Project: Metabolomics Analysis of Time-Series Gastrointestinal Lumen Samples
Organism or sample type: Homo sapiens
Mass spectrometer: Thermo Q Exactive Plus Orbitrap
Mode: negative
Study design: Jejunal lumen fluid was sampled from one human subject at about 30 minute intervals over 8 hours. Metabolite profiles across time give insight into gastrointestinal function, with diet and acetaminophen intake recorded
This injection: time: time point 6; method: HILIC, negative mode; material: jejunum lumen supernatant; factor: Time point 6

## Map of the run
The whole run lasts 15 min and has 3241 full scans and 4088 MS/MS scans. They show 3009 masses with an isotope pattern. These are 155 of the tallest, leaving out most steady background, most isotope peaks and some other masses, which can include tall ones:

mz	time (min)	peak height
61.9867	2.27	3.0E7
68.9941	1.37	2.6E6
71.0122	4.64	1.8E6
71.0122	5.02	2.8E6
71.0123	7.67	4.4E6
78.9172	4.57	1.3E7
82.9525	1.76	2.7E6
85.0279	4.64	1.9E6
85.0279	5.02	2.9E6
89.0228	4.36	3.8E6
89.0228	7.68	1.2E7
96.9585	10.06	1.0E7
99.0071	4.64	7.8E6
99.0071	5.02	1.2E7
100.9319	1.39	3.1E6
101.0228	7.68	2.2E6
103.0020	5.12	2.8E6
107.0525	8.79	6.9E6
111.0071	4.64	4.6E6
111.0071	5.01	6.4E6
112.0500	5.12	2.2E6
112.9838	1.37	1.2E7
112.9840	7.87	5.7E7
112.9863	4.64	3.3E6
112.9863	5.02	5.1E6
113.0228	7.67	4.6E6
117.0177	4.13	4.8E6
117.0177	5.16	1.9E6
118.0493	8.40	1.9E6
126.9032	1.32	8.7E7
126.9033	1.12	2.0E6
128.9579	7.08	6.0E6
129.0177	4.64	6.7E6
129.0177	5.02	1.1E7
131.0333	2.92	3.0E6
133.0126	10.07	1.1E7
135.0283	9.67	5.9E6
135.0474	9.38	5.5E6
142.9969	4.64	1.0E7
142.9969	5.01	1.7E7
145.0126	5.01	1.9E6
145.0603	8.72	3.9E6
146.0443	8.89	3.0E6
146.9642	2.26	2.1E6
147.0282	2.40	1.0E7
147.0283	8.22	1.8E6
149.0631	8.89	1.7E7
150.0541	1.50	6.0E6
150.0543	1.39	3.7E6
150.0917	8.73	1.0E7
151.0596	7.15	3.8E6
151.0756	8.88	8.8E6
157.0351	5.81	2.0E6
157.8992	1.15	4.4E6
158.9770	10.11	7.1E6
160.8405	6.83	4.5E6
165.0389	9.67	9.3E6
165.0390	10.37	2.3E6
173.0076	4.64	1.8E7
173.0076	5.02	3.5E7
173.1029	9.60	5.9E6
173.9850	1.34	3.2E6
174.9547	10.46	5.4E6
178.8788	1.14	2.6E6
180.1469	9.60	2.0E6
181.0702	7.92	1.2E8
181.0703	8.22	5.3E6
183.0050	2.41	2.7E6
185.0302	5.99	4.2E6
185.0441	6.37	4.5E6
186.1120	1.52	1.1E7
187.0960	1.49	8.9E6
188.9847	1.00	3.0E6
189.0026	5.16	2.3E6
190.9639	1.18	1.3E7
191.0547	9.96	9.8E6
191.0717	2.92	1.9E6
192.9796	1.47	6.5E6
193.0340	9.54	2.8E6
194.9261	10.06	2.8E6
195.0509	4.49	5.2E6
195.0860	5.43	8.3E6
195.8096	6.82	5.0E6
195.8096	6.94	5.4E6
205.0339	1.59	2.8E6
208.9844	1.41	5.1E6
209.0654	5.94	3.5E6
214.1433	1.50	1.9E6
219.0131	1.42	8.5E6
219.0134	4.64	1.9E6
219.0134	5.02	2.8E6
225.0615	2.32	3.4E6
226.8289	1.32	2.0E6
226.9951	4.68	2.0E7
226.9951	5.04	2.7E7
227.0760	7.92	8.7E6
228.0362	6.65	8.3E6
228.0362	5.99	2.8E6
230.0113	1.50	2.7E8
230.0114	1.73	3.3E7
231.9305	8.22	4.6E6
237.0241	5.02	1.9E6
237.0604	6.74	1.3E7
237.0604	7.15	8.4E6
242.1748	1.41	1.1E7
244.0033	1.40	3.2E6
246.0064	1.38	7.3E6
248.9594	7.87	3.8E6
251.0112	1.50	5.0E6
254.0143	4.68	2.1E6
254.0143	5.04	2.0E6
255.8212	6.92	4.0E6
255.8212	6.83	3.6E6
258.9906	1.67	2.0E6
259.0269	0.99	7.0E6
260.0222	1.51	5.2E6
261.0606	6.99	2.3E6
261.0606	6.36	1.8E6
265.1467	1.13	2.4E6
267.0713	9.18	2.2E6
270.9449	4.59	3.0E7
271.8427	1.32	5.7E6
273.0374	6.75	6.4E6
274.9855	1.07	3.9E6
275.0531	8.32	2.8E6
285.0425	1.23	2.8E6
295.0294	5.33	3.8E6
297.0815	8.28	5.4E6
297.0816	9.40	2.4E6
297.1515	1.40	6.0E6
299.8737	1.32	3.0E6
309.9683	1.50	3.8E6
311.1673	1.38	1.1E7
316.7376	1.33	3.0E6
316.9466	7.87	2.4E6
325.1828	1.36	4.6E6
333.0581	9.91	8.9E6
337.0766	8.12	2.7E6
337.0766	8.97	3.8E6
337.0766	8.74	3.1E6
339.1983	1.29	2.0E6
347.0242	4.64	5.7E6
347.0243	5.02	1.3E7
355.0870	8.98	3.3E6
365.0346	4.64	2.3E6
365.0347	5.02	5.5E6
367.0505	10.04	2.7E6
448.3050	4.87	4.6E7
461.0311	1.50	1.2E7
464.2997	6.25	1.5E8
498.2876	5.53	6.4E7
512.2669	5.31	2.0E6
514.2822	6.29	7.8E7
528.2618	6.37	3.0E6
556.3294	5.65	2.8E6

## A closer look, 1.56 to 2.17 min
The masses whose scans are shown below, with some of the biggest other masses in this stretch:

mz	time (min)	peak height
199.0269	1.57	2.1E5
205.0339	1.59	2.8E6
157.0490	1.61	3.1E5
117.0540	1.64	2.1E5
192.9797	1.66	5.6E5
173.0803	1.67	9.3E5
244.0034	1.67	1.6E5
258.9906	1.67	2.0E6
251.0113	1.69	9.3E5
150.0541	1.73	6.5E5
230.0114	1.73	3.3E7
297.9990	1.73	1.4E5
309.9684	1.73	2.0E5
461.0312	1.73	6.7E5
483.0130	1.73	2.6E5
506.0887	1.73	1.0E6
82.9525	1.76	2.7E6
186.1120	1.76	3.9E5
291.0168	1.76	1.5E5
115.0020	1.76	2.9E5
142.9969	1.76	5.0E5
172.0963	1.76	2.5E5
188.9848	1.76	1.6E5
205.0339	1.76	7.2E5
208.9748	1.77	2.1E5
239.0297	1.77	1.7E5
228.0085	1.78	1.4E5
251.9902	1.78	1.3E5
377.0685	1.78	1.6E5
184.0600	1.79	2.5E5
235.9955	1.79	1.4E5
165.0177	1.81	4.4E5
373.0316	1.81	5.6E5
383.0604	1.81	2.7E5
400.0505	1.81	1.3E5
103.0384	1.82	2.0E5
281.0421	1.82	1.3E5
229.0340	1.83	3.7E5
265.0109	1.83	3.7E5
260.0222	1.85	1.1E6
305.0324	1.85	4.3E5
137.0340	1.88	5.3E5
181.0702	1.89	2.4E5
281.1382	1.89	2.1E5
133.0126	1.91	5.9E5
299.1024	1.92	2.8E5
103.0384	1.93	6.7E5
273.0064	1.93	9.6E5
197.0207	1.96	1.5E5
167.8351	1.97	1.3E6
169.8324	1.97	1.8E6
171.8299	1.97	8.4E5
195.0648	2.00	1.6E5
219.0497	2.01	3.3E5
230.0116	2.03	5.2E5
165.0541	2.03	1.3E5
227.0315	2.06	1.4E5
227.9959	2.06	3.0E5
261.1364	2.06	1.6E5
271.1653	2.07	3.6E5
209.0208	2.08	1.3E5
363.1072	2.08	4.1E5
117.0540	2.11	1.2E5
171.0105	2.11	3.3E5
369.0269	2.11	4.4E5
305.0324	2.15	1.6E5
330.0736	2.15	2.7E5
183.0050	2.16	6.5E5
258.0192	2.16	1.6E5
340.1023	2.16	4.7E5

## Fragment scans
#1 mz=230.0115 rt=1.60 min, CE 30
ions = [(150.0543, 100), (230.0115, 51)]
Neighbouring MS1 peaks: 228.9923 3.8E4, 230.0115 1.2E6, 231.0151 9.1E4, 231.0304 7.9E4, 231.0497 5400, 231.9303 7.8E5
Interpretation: C8H9NO5S, seen as [M-H]-; assigned to Paracetamol sulfate, CC(=O)Nc1ccc(OS(=O)(=O)O)cc1.
Structure candidates for C8H9NO5S [M-H]-, most likely first:
  Paracetamol sulfate, CC(=O)Nc1ccc(OS(=O)(=O)O)cc1: 0.96
  something else: 0.04
Peaks:
  150.0543 C8H8NO2- (*Oc1ccc(NC(C)=O)cc1)
  230.0115 C8H8NO5S- precursor

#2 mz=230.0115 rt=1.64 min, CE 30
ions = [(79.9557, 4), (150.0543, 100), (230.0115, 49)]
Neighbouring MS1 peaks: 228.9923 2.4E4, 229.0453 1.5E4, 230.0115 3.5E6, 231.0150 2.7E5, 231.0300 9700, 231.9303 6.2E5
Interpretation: C8H9NO5S, seen as [M-H]-; assigned to Paracetamol sulfate, CC(=O)Nc1ccc(OS(=O)(=O)O)cc1.
Structure candidates for C8H9NO5S [M-H]-, most likely first:
  Paracetamol sulfate, CC(=O)Nc1ccc(OS(=O)(=O)O)cc1: 0.96
  something else: 0.04
Peaks:
  150.0543 C8H8NO2- (*Oc1ccc(NC(C)=O)cc1)
  230.0115 C8H8NO5S- precursor

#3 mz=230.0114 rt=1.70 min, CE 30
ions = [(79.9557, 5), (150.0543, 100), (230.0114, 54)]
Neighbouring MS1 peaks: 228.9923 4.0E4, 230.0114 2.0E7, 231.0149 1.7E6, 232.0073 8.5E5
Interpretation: C8H9NO5S, seen as [M-H]-; assigned to Paracetamol sulfate, CC(=O)Nc1ccc(OS(=O)(=O)O)cc1.
Structure candidates for C8H9NO5S [M-H]-, most likely first:
  Paracetamol sulfate, CC(=O)Nc1ccc(OS(=O)(=O)O)cc1: 0.96
  something else: 0.04
Peaks:
  150.0543 C8H8NO2- (*Oc1ccc(NC(C)=O)cc1)
  230.0114 C8H8NO5S- precursor

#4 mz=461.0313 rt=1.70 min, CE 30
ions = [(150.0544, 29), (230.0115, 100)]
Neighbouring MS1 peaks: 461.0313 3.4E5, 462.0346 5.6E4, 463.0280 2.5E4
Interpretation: Comes out with scan 1, and the two masses fit one molecule, C8H9NO5S, as [M-H]- there and [2M-H]- here. That would make the ion C16H17N2O10S2-.
Peaks:
  150.0544 C8H8NO2-

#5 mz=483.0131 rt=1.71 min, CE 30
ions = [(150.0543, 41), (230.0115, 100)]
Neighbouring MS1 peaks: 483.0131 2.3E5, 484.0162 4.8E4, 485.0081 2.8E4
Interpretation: Comes out with scan 1, and the two masses fit one molecule, C8H9NO5S, as [M-H]- there and [2M+Na-2H]- here. That would make the ion C16H16N2NaO10S2-.
Peaks:
  150.0543 C8H8NO2-

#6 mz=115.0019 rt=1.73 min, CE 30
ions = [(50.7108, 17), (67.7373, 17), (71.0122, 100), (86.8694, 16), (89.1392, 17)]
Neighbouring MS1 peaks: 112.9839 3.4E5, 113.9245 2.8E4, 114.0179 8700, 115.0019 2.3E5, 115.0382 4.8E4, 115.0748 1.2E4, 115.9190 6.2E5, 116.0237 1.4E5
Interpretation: Ion formula C4H3O4-; adduct and structure open. This scan alone may not settle the call.
Peaks:
  71.0122 C3H3O2- loss of CO2

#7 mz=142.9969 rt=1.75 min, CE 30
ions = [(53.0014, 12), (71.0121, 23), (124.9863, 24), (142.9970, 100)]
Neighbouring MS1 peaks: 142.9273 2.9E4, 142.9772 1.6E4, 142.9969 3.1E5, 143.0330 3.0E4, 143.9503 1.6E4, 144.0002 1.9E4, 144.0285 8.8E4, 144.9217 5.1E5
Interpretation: Ion formula C5H3O5-; adduct and structure open. May be an in-source fragment.
Peaks:
  53.0014 C3HO- loss of C2H2O4
  71.0121 C3H3O2- loss of C2O3
  142.9970 C5H3O5- precursor

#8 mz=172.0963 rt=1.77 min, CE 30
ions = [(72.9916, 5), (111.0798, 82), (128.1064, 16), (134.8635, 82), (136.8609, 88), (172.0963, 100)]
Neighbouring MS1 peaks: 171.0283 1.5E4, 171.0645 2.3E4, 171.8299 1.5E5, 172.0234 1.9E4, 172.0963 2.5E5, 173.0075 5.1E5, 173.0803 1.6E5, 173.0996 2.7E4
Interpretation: Ion formula probably C8H14NO3-.

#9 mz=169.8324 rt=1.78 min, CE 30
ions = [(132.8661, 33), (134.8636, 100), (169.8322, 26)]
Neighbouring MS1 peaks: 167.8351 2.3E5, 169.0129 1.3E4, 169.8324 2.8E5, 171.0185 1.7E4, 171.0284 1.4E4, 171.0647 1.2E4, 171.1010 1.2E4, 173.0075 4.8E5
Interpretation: Reads as inorganic or metal-containing ion. This scan alone may not settle the call.

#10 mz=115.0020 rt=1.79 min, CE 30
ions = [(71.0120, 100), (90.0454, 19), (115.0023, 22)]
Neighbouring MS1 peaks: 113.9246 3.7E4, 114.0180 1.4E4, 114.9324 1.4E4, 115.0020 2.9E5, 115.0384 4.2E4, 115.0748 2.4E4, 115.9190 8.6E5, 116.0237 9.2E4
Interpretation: Ion formula C4H3O4-; adduct and structure open. This scan alone may not settle the call.
Peaks:
  71.0120 C3H3O2- loss of CO2
  115.0023 C4H3O4- precursor

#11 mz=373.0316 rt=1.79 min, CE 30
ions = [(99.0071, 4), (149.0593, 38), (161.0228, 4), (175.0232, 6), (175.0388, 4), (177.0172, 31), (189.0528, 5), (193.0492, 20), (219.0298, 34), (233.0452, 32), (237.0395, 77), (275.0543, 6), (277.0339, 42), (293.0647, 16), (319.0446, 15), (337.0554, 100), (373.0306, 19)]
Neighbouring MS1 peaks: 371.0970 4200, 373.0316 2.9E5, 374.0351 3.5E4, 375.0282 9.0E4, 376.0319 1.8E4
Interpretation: C15H14ClO9-; most likely C15H14O9 as [M+Cl]-. No structure assigned.
Structure candidates for C15H14O9 [M+Cl]-, most likely first:
  O=C1CC(c2ccc(O)c(O)c2)C2(O1)C(=O)OC1C(O)COC12O (in silico): 0.07
  O=C1CC(c2cc(O)cc(O)c2)C2(O1)C(=O)OC1C(O)COC12O: 0.06
  O=C1CC(c2ccc(O)c(O)c2)C2(O1)C(=O)OC(C(O)CO)C2=O (in silico): 0.04
  something else: 0.83
Peaks:
  99.0071 C4H3O3-
  149.0593 C9H9O2-
  161.0228 C9H5O3-
  175.0232 C6H7O6- loss of C9H7ClO3
  175.0388 C10H7O3- loss of C5H7ClO6
  177.0172 C9H5O4- loss of C6H9ClO5
  189.0528 C11H9O3- loss of C4H5ClO6
  193.0492 C10H9O4- loss of C5H5ClO5
  219.0298 C11H7O5- loss of C4H7ClO4
  233.0452 C12H9O5- loss of C3H5ClO4
  237.0395 C11H9O6- loss of C4H5ClO3
  275.0543 C14H11O6- loss of CH3ClO3
  277.0339 C13H9O7- loss of C2H5ClO2
  293.0647 C14H13O7- loss of CHClO2
  319.0446 C15H11O8-
  337.0554 C15H13O9- loss of HCl
  373.0306 C15H14ClO9- precursor

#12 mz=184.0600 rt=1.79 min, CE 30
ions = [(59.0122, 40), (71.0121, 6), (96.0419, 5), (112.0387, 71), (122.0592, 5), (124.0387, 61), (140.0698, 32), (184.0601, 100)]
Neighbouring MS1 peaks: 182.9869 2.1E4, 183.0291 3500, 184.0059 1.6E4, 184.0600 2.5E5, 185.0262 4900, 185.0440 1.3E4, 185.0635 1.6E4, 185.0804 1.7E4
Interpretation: Ion formula C8H10NO4-; adduct and structure open.
Peaks:
  59.0122 C2H3O2- loss of C6H7NO2
  71.0121 C3H3O2- loss of C5H7NO2
  112.0387 C5H6NO2- loss of C3H4O2
  122.0592 C7H8NO- loss of CH2O3
  124.0387 C6H6NO2- loss of C2H4O2
  140.0698 C7H10NO2- loss of CO2
  184.0601 C8H10NO4- precursor

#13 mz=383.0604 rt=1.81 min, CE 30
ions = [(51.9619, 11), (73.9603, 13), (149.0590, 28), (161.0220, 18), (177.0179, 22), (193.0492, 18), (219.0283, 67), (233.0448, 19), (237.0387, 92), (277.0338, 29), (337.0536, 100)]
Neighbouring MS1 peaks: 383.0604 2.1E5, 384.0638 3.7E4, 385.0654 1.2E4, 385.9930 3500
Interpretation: Appears at about the same time as scan 11, and the two masses fit one molecule, C15H14O9, as [M+Cl]- there and [M+HCOO]- here. From this scan alone: Precursor loses CH2O2 to 337.0536. Formula candidates: C16H15O11-, score 0.69; C17H11N4O7-, score 0.15. Assuming C16H15O11-: fragments: 337.0536 C15H13O9-, 277.0338 C13H9O7-, 237.0387 C11H9O6-, 233.0448 C12H9O5-, 219.0283 C11H7O5-, 193.0492 C10H9O4-, 177.0179 C9H5O4-, 161.0220 C9H5O3-, 149.0590 C9H9O2-.

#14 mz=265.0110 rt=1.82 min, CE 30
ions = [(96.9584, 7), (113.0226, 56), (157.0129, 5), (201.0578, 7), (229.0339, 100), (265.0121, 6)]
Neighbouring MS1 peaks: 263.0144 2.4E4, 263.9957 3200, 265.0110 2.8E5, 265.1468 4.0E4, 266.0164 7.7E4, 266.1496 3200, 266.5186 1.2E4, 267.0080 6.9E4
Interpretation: Precursor loses HCl to 229.0339. Formula candidates: C10H6ClN4O3-, score 0.10.

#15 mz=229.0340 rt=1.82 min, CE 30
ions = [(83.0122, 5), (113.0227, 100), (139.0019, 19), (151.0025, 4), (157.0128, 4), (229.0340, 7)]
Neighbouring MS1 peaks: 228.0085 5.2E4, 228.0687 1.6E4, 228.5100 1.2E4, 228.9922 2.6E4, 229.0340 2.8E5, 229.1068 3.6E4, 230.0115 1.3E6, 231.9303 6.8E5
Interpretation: Ion formula probably C9H9O7-.
Peaks:
  83.0122 C4H3O2- loss of C5H6O5
  113.0227 C5H5O3- loss of C4H4O4
  157.0128 C6H5O5- loss of C3H4O2
  229.0340 C9H9O7- precursor

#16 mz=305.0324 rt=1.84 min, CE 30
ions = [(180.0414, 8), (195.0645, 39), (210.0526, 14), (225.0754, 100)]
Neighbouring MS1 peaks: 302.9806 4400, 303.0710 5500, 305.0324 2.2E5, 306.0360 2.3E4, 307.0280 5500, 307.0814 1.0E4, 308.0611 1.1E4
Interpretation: Precursor loses SO3 to 225.0754. Formula candidates: C11H13O8S-, score 0.68; C12H9N4O4S-, score 0.11. Top candidate: [M-H]- of C11H14O8S. Assuming C11H13O8S-: assigned ions: 225.0754 C11H13O5-, 195.0645 C10H11O4-.

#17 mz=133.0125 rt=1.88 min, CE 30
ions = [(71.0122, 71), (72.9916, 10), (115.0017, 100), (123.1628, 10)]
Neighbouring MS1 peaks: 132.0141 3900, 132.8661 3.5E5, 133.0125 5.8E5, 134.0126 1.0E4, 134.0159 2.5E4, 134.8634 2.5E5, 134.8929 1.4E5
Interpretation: Ion formula C4H5O5-; adduct and structure open.
Peaks:
  71.0122 C3H3O2- loss of CH2O3
  72.9916 C2HO3- loss of C2H4O2
  115.0017 C4H3O4- loss of H2O

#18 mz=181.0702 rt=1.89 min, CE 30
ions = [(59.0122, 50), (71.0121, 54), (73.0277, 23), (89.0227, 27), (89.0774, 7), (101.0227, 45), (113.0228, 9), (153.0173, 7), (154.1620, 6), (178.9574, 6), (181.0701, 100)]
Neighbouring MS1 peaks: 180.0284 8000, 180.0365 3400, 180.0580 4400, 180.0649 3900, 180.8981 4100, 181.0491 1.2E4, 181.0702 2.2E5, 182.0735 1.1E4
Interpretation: Formula C6H14O6, ion [M-H]-. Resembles Mannitol (OCC(O)C(O)C(O)C(O)CO) but not peak for peak; possibly an isomer.
Peaks:
  59.0122 C2H3O2- loss of C4H10O4
  71.0121 C3H3O2-
  73.0277 C3H5O2- loss of C3H8O4
  89.0227 C3H5O3- loss of C3H8O3
  101.0227 C4H5O3-
  181.0701 C6H13O6- precursor

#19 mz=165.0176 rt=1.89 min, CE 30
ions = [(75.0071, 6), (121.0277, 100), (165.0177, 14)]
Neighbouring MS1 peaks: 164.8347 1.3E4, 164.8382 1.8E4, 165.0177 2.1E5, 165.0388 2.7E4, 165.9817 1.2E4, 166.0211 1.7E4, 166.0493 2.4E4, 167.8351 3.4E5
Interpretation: C8H5O4-; most likely C8H6O4 as [M-H]-. No structure assigned.
Peaks:
  121.0277 C7H5O2- loss of CO2
  165.0177 C8H5O4- precursor

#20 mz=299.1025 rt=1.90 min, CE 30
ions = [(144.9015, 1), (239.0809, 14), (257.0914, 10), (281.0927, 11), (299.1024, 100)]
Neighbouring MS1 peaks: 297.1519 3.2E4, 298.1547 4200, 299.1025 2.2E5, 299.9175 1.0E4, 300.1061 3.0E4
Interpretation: Ion formula C16H15N2O4-; adduct and structure open.
Peaks:
  239.0809 C14H11N2O2- loss of C2H4O2
  257.0914 C14H13N2O3- loss of C2H2O
  281.0927 C16H13N2O3- loss of H2O
  299.1024 C16H15N2O4- precursor

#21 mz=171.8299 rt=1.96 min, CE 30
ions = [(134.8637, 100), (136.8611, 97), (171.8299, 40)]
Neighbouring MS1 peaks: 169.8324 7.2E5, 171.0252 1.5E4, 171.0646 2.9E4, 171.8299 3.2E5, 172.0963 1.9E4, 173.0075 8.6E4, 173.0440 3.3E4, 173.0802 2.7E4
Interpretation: Reads as inorganic or metal-containing ion. This scan alone may not settle the call.

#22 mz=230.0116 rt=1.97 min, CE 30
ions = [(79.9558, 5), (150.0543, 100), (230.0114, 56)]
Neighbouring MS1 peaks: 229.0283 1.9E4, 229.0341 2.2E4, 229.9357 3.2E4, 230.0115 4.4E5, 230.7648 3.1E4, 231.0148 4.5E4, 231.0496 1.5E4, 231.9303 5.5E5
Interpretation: C8H9NO5S, seen as [M-H]-; assigned to Paracetamol sulfate, CC(=O)Nc1ccc(OS(=O)(=O)O)cc1.
Structure candidates for C8H9NO5S [M-H]-, most likely first:
  Paracetamol sulfate, CC(=O)Nc1ccc(OS(=O)(=O)O)cc1: 0.96
  something else: 0.04
Peaks:
  150.0543 C8H8NO2- (*Oc1ccc(NC(C)=O)cc1)
  230.0114 C8H8NO5S- precursor

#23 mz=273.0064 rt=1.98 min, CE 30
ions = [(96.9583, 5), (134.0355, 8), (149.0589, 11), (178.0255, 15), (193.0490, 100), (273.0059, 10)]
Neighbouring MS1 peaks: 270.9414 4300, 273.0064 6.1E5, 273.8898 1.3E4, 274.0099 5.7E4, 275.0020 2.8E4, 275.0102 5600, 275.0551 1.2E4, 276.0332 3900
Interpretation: C10H9O7S-; most likely C10H10O7S as [M-H]-. No structure assigned. Likely class: Cinnamic acids and derivatives.
Structure candidates for C10H10O7S [M-H]-, most likely first:
  ferulic acid 4-sulfate, COc1cc(C=CC(=O)O)ccc1OS(=O)(=O)O: 0.48
  Isoferulic acid 3-sulfate, COc1ccc(C=CC(=O)O)cc1OS(=O)(=O)O: 0.09
  something else: 0.43
Peaks:
  96.9583 HO4S- loss of C10H8O3
  149.0589 C9H9O2- loss of CO5S
  193.0490 C10H9O4- loss of SO3
  273.0059 C10H9O7S- precursor

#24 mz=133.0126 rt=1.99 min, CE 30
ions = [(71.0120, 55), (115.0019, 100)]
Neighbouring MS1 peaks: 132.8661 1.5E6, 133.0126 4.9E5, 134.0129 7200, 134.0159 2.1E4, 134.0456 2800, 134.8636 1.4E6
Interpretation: Ion formula C4H5O5-; adduct and structure open.
Peaks:
  71.0120 C3H3O2- loss of CH2O3
  115.0019 C4H3O4- loss of H2O

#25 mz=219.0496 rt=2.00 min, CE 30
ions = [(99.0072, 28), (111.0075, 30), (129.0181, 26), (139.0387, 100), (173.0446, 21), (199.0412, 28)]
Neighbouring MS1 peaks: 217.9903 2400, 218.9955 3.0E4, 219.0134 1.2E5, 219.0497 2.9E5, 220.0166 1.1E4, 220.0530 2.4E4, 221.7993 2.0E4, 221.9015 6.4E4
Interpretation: Ion formula C8H11O7-; adduct and structure open.
Peaks:
  99.0072 C4H3O3- loss of C4H8O4
  111.0075 C5H3O3- loss of C3H8O4
  129.0181 C5H5O4- loss of C3H6O3
  139.0387 C7H7O3- loss of CH4O4
  173.0446 C7H9O5- loss of CH2O2

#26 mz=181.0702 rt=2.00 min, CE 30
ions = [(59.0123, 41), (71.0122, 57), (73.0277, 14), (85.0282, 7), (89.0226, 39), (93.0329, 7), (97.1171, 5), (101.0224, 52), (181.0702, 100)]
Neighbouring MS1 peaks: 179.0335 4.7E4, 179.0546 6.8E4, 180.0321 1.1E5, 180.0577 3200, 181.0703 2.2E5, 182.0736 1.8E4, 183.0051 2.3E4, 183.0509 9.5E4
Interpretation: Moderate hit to Mannitol, OCC(O)C(O)C(O)C(O)CO; C6H14O6 as [M-H]-. The formula is firmer than the structure.
Peaks:
  59.0123 C2H3O2- loss of C4H10O4
  71.0122 C3H3O2-
  73.0277 C3H5O2- loss of C3H8O4
  89.0226 C3H5O3- loss of C3H8O3
  101.0224 C4H5O3-
  181.0702 C6H13O6- precursor

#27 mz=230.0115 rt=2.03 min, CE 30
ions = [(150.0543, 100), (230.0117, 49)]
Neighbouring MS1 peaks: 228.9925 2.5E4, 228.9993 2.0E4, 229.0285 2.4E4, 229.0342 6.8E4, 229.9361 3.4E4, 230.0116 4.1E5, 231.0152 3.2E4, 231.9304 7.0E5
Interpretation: C8H9NO5S, seen as [M-H]-; assigned to Paracetamol sulfate, CC(=O)Nc1ccc(OS(=O)(=O)O)cc1.
Structure candidates for C8H9NO5S [M-H]-, most likely first:
  Paracetamol sulfate, CC(=O)Nc1ccc(OS(=O)(=O)O)cc1: 0.96
  something else: 0.04
Peaks:
  150.0543 C8H8NO2- (*Oc1ccc(NC(C)=O)cc1)
  230.0117 C8H8NO5S- precursor

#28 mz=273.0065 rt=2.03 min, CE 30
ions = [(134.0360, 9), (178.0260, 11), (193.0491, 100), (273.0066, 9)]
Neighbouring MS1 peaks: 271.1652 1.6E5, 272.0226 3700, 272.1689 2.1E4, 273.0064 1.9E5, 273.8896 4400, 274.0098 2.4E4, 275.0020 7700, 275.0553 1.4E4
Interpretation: C10H9O7S-; most likely C10H10O7S as [M-H]-. No structure assigned. Likely class: Cinnamic acids and derivatives.
Structure candidates for C10H10O7S [M-H]-, most likely first:
  ferulic acid 4-sulfate, COc1cc(C=CC(=O)O)ccc1OS(=O)(=O)O: 0.48
  Isoferulic acid 3-sulfate, COc1ccc(C=CC(=O)O)cc1OS(=O)(=O)O: 0.09
  something else: 0.43
Peaks:
  193.0491 C10H9O4- loss of SO3
  273.0066 C10H9O7S- precursor

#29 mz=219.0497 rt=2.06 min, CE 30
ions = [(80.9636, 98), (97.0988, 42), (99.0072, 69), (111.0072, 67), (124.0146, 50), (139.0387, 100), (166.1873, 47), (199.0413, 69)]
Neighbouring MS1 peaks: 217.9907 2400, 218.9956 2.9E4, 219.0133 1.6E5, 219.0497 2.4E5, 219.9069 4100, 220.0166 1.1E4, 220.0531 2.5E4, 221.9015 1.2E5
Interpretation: Ion formula C8H11O7-; adduct and structure open. This scan alone may not settle the call.
Peaks:
  99.0072 C4H3O3- loss of C4H8O4
  111.0072 C5H3O3- loss of C3H8O4
  139.0387 C7H7O3- loss of CH4O4

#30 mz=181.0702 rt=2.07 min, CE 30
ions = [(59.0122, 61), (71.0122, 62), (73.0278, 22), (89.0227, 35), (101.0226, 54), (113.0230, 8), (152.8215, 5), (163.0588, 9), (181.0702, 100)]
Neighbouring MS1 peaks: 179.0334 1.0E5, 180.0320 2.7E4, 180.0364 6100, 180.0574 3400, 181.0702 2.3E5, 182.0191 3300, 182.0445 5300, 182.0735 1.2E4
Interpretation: Tentative: Mannitol (C6H14O6, [M-H]-), OCC(O)C(O)C(O)C(O)CO, or a close isomer.
Peaks:
  59.0122 C2H3O2- loss of C4H10O4
  71.0122 C3H3O2-
  73.0278 C3H5O2- loss of C3H8O4
  89.0227 C3H5O3- loss of C3H8O3
  101.0226 C4H5O3-
  181.0702 C6H13O6- precursor

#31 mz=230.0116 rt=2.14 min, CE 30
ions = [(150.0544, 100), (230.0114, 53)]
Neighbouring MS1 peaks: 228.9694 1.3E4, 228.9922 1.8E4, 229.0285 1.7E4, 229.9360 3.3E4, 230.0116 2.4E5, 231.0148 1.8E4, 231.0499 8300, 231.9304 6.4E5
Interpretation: C8H8NO5S-; most likely C8H9NO5S as [M-H]-. No structure assigned.
Structure candidates for C8H9NO5S [M-H]-, most likely first:
  Paracetamol sulfate, CC(=O)Nc1ccc(OS(=O)(=O)O)cc1: 0.14
  something else: 0.86
Peaks:
  150.0544 C8H8NO2- loss of SO3
  230.0114 C8H8NO5S- precursor

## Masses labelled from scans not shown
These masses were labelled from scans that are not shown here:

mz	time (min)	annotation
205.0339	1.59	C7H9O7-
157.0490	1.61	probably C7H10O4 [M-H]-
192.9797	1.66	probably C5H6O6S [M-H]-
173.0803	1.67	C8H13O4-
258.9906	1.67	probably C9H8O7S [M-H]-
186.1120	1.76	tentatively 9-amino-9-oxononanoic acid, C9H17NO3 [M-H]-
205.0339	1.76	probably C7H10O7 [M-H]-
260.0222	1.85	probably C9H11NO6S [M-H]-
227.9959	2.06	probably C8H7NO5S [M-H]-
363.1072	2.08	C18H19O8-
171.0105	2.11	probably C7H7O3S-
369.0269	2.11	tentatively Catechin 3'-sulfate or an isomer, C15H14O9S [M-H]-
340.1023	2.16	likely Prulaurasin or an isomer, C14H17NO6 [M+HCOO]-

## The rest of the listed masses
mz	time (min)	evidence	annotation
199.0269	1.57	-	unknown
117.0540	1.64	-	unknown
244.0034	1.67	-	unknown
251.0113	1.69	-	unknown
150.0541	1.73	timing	probably an in-source fragment of the molecule that gives 230.0114 (Paracetamol sulfate)
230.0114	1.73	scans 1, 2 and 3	Paracetamol sulfate, C8H9NO5S [M-H]-
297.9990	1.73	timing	probably [M-H+HCOONa]- of the molecule that gives 230.0114 (Paracetamol sulfate)
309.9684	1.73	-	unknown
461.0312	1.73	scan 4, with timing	probably [2M-H]- of the molecule that gives 230.0114 (Paracetamol sulfate)
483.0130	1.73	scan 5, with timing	probably [2M+Na-2H]- of the molecule that gives 230.0114 (Paracetamol sulfate)
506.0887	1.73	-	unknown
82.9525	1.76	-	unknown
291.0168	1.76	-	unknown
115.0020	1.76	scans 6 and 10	probably C4H3O4-
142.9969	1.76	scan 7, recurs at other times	C5H3O5- (perhaps background, or a peak's tail)
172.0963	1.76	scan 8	tentatively C8H14NO3-
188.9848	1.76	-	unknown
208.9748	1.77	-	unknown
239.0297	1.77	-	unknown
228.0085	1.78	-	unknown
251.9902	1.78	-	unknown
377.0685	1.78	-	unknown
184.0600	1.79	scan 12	C8H10NO4-
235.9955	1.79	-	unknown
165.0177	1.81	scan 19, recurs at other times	probably C8H6O4 [M-H]- (perhaps background, or a peak's tail)
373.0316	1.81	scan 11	probably C15H14O9 [M+Cl]-
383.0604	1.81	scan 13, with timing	probably [M+HCOO]- of the molecule that gives 373.0316 (C15H14O9)
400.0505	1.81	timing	probably [M+NO3]- of the molecule that gives 373.0316 (C15H14O9)
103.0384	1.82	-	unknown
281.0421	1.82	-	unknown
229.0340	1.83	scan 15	tentatively C9H9O7-
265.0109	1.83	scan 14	unknown
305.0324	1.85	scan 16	unknown
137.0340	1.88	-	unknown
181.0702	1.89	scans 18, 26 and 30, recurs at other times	tentatively Mannitol or an isomer, C6H14O6 [M-H]- (perhaps background, or a peak's tail)
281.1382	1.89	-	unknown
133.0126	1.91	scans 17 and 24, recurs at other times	C4H5O5- (perhaps background, or a peak's tail)
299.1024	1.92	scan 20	C16H15N2O4-
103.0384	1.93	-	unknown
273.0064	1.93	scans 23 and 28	probably C10H10O7S [M-H]-
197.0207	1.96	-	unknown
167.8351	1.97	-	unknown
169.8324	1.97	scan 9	probably an inorganic or metal-containing ion
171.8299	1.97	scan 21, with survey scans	probably an isotope peak of 169.8324
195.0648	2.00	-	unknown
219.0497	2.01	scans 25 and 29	C8H11O7-
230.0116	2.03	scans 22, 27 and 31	Paracetamol sulfate, C8H9NO5S [M-H]-
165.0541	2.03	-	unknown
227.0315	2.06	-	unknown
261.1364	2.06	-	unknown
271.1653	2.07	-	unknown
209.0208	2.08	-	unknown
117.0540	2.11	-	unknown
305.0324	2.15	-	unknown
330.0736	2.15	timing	probably [M+Cl]- of the molecule that gives 340.1023 (likely Prulaurasin or an isomer)
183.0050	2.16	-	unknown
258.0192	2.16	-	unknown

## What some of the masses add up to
- At 1.73 min, 5 masses probably come from one molecule, Paracetamol sulfate (C8H9NO5S): 230.0114 [M-H]-, 297.9990 [M-H+HCOONa]-, 461.0312 [2M-H]-, 483.0130 [2M+Na-2H]- and 150.0541 fragment.
- At 1.81 min, 3 masses probably come from one molecule, C15H14O9: 373.0316 [M+Cl]-, 383.0604 [M+HCOO]- and 400.0505 [M+NO3]-.
- At 2.16 min, 2 masses probably come from one molecule, likely Prulaurasin or an isomer (C14H17NO6): 340.1023 [M+HCOO]- and 330.0736 [M+Cl]-.